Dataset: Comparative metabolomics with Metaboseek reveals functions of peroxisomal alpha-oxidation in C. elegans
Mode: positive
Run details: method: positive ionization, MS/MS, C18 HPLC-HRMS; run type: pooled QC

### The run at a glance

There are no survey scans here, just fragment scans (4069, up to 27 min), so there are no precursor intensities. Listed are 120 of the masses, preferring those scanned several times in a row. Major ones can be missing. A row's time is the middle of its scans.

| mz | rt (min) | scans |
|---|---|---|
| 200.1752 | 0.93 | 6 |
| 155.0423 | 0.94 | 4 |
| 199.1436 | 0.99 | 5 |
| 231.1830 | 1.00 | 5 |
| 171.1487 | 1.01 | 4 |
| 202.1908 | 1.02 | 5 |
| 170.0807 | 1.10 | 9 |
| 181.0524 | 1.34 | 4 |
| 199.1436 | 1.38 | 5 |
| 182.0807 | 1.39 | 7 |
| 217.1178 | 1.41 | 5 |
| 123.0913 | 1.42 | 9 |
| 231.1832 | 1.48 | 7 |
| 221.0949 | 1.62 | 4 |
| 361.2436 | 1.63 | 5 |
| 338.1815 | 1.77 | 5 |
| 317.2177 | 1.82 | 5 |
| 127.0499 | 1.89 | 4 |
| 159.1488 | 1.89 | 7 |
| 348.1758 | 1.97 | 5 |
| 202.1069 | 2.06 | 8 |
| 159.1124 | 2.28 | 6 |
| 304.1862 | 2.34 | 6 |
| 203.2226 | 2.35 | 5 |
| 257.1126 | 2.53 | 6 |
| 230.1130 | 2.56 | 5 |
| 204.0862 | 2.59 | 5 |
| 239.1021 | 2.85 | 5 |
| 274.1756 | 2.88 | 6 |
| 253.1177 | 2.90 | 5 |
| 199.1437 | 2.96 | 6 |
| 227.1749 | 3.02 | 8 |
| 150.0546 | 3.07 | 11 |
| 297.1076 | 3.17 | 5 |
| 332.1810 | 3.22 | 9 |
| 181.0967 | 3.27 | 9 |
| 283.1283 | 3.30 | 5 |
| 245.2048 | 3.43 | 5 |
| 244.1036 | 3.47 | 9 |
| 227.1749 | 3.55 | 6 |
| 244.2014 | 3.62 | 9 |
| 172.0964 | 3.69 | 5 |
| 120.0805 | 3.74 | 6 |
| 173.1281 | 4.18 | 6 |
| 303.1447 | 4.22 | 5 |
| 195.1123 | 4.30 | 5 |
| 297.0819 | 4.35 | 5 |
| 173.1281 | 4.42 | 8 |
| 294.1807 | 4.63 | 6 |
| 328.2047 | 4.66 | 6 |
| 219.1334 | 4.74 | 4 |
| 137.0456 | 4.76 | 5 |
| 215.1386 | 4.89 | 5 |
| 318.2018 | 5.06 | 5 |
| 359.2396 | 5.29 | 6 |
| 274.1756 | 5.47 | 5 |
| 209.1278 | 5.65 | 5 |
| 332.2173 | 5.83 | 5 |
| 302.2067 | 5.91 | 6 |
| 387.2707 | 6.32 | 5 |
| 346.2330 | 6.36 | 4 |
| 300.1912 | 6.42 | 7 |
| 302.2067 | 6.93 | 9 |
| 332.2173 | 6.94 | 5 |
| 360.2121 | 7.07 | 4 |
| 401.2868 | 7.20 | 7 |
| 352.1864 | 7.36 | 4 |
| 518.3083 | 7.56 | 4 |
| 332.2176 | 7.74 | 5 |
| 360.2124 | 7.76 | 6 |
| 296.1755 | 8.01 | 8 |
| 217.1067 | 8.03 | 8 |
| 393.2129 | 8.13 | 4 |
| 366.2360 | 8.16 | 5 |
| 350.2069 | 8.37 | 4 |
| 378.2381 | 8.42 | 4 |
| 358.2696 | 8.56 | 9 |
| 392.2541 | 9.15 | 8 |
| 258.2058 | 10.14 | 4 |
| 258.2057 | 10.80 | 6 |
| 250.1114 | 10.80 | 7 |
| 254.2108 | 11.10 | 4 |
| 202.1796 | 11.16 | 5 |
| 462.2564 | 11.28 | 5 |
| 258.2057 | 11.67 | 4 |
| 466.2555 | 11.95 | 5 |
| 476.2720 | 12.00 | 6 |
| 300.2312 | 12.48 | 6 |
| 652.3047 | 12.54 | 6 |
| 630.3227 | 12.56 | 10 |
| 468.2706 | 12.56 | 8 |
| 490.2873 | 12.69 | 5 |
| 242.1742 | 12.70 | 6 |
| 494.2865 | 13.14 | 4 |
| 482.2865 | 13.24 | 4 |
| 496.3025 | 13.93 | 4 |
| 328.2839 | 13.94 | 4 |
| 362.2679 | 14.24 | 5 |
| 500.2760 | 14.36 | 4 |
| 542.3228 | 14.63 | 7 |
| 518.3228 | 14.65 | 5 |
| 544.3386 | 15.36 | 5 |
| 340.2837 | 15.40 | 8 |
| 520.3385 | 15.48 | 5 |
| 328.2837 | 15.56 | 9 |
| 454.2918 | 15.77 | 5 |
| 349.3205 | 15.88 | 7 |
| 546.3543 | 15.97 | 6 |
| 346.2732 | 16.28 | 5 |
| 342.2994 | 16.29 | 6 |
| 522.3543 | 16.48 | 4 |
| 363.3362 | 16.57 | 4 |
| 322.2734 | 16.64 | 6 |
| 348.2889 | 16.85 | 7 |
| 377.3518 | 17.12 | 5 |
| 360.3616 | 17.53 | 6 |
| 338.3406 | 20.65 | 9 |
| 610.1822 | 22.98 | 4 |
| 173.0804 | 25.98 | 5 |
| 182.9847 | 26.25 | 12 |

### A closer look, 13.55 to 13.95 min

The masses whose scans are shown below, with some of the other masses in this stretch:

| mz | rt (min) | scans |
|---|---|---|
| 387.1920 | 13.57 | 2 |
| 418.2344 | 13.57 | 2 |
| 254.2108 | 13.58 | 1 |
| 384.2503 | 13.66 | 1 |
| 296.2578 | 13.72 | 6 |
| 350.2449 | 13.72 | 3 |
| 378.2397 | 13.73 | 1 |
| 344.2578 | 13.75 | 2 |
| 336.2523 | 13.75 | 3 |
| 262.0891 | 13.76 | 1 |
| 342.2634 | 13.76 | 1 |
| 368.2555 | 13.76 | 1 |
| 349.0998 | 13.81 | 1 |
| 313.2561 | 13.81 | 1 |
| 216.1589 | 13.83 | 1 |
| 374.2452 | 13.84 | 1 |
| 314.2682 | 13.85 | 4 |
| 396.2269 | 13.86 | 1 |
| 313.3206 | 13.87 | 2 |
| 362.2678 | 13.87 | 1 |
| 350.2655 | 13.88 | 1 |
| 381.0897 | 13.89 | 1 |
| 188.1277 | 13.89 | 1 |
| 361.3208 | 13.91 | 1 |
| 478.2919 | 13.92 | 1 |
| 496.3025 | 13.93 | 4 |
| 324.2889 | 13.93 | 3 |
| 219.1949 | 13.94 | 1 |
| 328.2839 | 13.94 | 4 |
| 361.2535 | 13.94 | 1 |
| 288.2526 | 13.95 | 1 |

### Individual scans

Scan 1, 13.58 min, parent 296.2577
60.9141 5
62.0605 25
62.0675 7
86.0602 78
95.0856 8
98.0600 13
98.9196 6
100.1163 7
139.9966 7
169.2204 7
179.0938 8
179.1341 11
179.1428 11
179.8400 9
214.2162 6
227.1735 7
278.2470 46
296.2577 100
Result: Ion formula C18H34NO2+; adduct and structure open. Confidence 0.98.

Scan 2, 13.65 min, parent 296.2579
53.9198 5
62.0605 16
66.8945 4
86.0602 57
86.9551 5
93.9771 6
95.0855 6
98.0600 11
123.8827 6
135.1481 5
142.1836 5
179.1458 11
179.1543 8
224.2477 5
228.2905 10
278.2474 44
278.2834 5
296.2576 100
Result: Ion formula C18H34NO2+; adduct and structure open. This scan alone may not settle the call. Confidence 0.97.

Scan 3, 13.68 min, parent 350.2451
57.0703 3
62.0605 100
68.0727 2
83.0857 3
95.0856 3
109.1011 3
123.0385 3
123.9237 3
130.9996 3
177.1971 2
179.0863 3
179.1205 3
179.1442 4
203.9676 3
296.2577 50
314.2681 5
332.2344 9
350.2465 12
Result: Ion formula probably C22H33NNaO+. This ion alone may not settle the call. Confidence 0.77.

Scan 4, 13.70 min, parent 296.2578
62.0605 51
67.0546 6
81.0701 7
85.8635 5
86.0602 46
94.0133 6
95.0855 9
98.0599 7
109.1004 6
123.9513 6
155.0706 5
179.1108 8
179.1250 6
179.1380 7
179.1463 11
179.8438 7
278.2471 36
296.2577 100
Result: Fragments: 278.2471 C18H32NO+, 95.0855 C7H11+, 86.0602 C4H8NO+, 62.0605 C2H8NO+. NAE 16:2, C18H33NO2, [M+H]+; N-acylethanolamine by its class-specific fragments.

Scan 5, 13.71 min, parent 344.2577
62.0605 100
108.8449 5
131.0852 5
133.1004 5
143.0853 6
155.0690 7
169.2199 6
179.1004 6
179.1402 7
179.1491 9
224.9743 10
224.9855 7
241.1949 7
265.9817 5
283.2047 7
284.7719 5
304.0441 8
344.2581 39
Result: [M+H]+ of NAE 20:6, C22H33NO2 (rule-based lipid annotation).

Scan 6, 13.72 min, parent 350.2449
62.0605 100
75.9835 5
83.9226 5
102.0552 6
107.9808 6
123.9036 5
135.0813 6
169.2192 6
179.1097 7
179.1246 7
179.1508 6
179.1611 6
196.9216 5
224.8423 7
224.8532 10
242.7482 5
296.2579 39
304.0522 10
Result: Ion formula C17H37NO4P+; adduct and structure open. This ion alone may not settle the call. Confidence 0.91.

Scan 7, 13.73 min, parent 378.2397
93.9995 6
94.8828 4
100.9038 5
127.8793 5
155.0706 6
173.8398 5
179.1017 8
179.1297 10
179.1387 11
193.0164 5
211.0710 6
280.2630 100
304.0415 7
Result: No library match. Tentative formulas, best first: C18H37NO5P+, score 0.23. Neutral losses: H3PO4 to 280.2630.

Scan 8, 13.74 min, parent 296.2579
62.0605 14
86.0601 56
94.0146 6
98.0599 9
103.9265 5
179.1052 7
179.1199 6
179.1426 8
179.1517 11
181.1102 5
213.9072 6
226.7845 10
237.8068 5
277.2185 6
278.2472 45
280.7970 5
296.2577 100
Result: Ion formula C18H34NO2+; adduct and structure open. Confidence 0.98.

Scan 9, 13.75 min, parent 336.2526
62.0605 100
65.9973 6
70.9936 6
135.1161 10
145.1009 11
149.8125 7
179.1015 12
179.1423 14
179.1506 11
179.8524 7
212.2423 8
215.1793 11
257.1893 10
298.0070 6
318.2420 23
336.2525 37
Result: Fragment formulas: 318.2420 C20H32NO2+, 179.1423 C12H19O+, 62.0605 C2H8NO+. C20H34NO3+; most likely C20H33NO3 as [M+H]+. No structure assigned. Confidence 0.82.

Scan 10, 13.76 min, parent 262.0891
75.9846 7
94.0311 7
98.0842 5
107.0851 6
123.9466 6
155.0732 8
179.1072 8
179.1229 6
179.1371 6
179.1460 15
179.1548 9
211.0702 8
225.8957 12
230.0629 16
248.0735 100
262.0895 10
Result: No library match. Tentative formulas, best first: C14H16NO2S+, score 0.69. If right, neutral C14H15NO2S, [M+H]+. Neutral losses: CH4O to 230.0629. Fragments with one fitting formula: 107.0851 C8H11+.

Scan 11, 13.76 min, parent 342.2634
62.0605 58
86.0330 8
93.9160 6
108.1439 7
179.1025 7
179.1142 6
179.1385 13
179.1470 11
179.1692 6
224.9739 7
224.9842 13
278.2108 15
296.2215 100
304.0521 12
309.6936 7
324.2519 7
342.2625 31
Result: Ion formula probably C19H36NO4+. Confidence 0.63.

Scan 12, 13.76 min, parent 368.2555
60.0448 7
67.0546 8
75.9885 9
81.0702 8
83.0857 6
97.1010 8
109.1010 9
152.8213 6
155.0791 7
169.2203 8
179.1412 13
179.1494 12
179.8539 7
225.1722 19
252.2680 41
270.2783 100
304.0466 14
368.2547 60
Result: Fragments: 270.2783 C17H36NO+, 109.1010 C8H13+, 97.1010 C7H13+. Probably SPBP 17:0;O2, C17H38NO5P, as [M+H]+. Confidence 0.78.

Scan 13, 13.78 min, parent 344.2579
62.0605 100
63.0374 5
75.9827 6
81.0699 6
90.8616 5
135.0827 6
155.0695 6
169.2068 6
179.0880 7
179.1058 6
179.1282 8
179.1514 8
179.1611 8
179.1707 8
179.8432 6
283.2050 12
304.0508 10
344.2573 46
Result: Fragments: 283.2050 C20H27O+, 62.0605 C2H8NO+. Level 3: NAE 20:6 | C22H33NO2 | [M+H]+. Double-bond position and branching are not determined.

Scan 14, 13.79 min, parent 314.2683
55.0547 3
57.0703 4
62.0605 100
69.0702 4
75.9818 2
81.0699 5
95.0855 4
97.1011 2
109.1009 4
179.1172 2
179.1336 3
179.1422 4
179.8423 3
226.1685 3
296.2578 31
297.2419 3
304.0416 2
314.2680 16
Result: C18H36NO3+; most likely C18H35NO3 as [M+H]+. No structure assigned. Confidence 0.91.

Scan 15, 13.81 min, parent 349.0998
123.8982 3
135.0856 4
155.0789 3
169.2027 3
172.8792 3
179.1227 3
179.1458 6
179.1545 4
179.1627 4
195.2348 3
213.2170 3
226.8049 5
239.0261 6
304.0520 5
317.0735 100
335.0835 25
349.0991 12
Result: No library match. Tentative formulas, best first: C14H18N2NaO7+, score 0.09. Neutral losses: CH4O to 317.0735.

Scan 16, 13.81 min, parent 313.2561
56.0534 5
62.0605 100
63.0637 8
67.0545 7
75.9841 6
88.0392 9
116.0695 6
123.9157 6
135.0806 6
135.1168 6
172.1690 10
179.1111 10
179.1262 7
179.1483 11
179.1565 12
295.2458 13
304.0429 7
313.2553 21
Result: Tentatively the lipid NAE 16:2;O (C18H33NO3, [M+H]+). The selected precursor is its M+1 isotope peak. Confidence 0.55.

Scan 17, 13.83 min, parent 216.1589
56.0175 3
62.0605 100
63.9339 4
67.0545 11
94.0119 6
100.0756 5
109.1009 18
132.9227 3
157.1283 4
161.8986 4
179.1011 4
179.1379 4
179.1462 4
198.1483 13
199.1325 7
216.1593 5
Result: C11H22NO3+; most likely C11H21NO3 as [M+H]+. No structure assigned. Confidence 0.95. Class: Organonitrogen compounds.
Possible structures for C11H21NO3 [M+H]+ (probability):
O=CCCCCCCCC(=O)NCCO (in silico), p=11%
CC(=O)CCCCCCC(=O)NCCO (in silico), p=7%
something else, p=82%

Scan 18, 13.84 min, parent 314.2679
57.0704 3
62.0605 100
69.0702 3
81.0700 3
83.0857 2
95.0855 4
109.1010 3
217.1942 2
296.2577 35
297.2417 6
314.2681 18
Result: C18H36NO3+; most likely C18H35NO3 as [M+H]+. No structure assigned. Confidence 0.93.

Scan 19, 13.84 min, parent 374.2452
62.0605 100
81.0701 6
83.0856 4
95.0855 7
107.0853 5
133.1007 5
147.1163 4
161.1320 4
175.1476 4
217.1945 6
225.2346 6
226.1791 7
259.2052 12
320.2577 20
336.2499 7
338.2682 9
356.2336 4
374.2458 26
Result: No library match. No formula scored well. Fragments with one fitting formula: 133.1007 C10H13+, 95.0855 C7H11+, 81.0701 C6H9+.

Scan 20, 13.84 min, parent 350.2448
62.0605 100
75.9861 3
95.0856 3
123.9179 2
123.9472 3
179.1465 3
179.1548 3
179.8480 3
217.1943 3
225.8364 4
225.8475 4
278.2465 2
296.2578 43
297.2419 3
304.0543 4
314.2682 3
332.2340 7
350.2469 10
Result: Ion formula C17H37NO4P+; adduct and structure open. This ion alone may not settle the call. Confidence 0.91.

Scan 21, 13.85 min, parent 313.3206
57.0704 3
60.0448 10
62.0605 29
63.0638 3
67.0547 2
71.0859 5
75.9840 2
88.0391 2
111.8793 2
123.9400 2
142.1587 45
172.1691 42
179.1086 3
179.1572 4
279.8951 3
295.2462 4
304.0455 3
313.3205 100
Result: C19H41N2O+; most likely C19H40N2O as [M+H]+. No structure assigned. Confidence 0.93.
Possible structures for C19H40N2O [M+H]+ (probability):
CCCCCCCCNCCC(=O)NCCCCCCCC (in silico), p=16%
something else, p=84%

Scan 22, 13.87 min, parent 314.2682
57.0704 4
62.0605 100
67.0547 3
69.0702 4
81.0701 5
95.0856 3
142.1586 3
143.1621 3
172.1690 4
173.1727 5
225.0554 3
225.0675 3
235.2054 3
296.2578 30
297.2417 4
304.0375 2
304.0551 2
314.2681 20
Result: C18H36NO3+; most likely C18H35NO3 as [M+H]+. No structure assigned. Confidence 0.90. Class: Organonitrogen compounds.

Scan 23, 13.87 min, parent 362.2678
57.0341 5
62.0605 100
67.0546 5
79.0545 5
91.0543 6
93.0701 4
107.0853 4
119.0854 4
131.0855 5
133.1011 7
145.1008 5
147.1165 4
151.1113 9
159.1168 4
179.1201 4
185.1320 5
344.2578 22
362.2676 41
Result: Ion formula C22H36NO3+; adduct and structure open. Confidence 1.00.

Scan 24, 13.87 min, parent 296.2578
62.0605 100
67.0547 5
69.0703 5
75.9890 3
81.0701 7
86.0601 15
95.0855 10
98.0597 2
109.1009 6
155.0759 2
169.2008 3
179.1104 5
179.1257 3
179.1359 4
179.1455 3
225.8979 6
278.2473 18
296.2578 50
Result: Fragment formulas: 278.2473 C18H32NO+, 95.0855 C7H11+, 86.0601 C4H8NO+, 62.0605 C2H8NO+. Lipid: NAE 16:2 (C18H33NO2, [M+H]+).

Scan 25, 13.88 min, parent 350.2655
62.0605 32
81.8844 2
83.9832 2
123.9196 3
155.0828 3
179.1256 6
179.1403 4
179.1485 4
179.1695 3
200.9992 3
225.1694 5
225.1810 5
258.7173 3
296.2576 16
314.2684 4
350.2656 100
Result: Tentatively the lipid NAE 17:1;O (C19H37NO3, [M+Na]+). This ion alone may not settle the call. Confidence 0.87.

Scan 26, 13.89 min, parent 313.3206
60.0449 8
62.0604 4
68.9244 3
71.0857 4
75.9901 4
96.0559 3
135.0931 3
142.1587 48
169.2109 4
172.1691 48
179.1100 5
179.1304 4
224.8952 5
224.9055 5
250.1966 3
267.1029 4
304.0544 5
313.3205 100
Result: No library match. Tentative formulas, best first: C19H41N2O+, score 0.38. Fragments with one fitting formula: 172.1691 C10H22NO+, 142.1587 C9H20N+, 96.0559 C4H6N3+, 71.0857 C5H11+, 62.0604 C2H8NO+.

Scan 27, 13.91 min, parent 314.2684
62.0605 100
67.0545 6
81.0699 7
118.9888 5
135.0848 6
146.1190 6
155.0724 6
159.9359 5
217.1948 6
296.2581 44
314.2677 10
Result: Fragment formulas: 296.2581 C18H34NO2+, 81.0699 C6H9+, 62.0605 C2H8NO+. C18H36NO3+; most likely C18H35NO3 as [M+H]+. No structure assigned. Confidence 0.96. Class: Organonitrogen compounds.

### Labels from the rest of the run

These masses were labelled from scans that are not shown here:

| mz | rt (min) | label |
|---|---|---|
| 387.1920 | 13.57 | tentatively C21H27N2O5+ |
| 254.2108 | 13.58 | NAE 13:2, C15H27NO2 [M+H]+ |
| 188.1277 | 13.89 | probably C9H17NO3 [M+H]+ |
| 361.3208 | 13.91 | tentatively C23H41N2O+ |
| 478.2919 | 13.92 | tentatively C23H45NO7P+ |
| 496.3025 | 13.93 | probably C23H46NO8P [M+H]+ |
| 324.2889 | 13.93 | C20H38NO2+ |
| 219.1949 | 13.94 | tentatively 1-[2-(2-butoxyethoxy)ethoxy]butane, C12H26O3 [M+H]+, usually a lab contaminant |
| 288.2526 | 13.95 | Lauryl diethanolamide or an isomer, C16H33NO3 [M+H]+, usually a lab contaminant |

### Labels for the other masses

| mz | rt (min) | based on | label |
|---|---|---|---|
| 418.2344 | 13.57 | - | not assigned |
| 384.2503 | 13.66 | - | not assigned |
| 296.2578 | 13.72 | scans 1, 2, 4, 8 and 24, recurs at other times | NAE 16:2, C18H33NO2 [M+H]+ (perhaps background, or a peak's tail) |
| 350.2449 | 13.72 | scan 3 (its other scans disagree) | tentatively C22H33NNaO+ |
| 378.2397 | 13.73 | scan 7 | not assigned |
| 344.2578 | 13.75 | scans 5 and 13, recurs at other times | NAE 20:6, C22H33NO2 [M+H]+ (perhaps background, or a peak's tail) |
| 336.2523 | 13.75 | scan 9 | probably C20H33NO3 [M+H]+ |
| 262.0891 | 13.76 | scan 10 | not assigned |
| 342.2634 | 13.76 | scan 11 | tentatively C19H36NO4+ |
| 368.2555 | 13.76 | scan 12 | likely SPBP 17:0;O2, C17H38NO5P [M+H]+ |
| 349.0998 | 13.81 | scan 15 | not assigned |
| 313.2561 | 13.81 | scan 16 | perhaps an isotope peak of C18H34NO3+ |
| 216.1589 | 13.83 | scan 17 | probably C11H21NO3 [M+H]+ |
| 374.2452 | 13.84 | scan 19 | not assigned |
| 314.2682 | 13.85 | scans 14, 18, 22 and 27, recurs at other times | probably C18H35NO3 [M+H]+ (perhaps background, or a peak's tail) |
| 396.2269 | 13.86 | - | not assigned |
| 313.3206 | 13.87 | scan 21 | probably C19H40N2O [M+H]+ |
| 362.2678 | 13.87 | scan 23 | C22H36NO3+ |
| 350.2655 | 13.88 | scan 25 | tentatively NAE 17:1;O, C19H37NO3 [M+Na]+ |
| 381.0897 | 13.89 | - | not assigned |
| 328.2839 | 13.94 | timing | probably [M+H]+ of the molecule that gives 350.2655 (tentatively NAE 17:1;O) |
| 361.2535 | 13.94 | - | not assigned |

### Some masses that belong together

- At 13.88 min, 2 masses probably come from one molecule, tentatively NAE 17:1;O (C19H37NO3): 350.2655 [M+Na]+ and 328.2839 [M+H]+.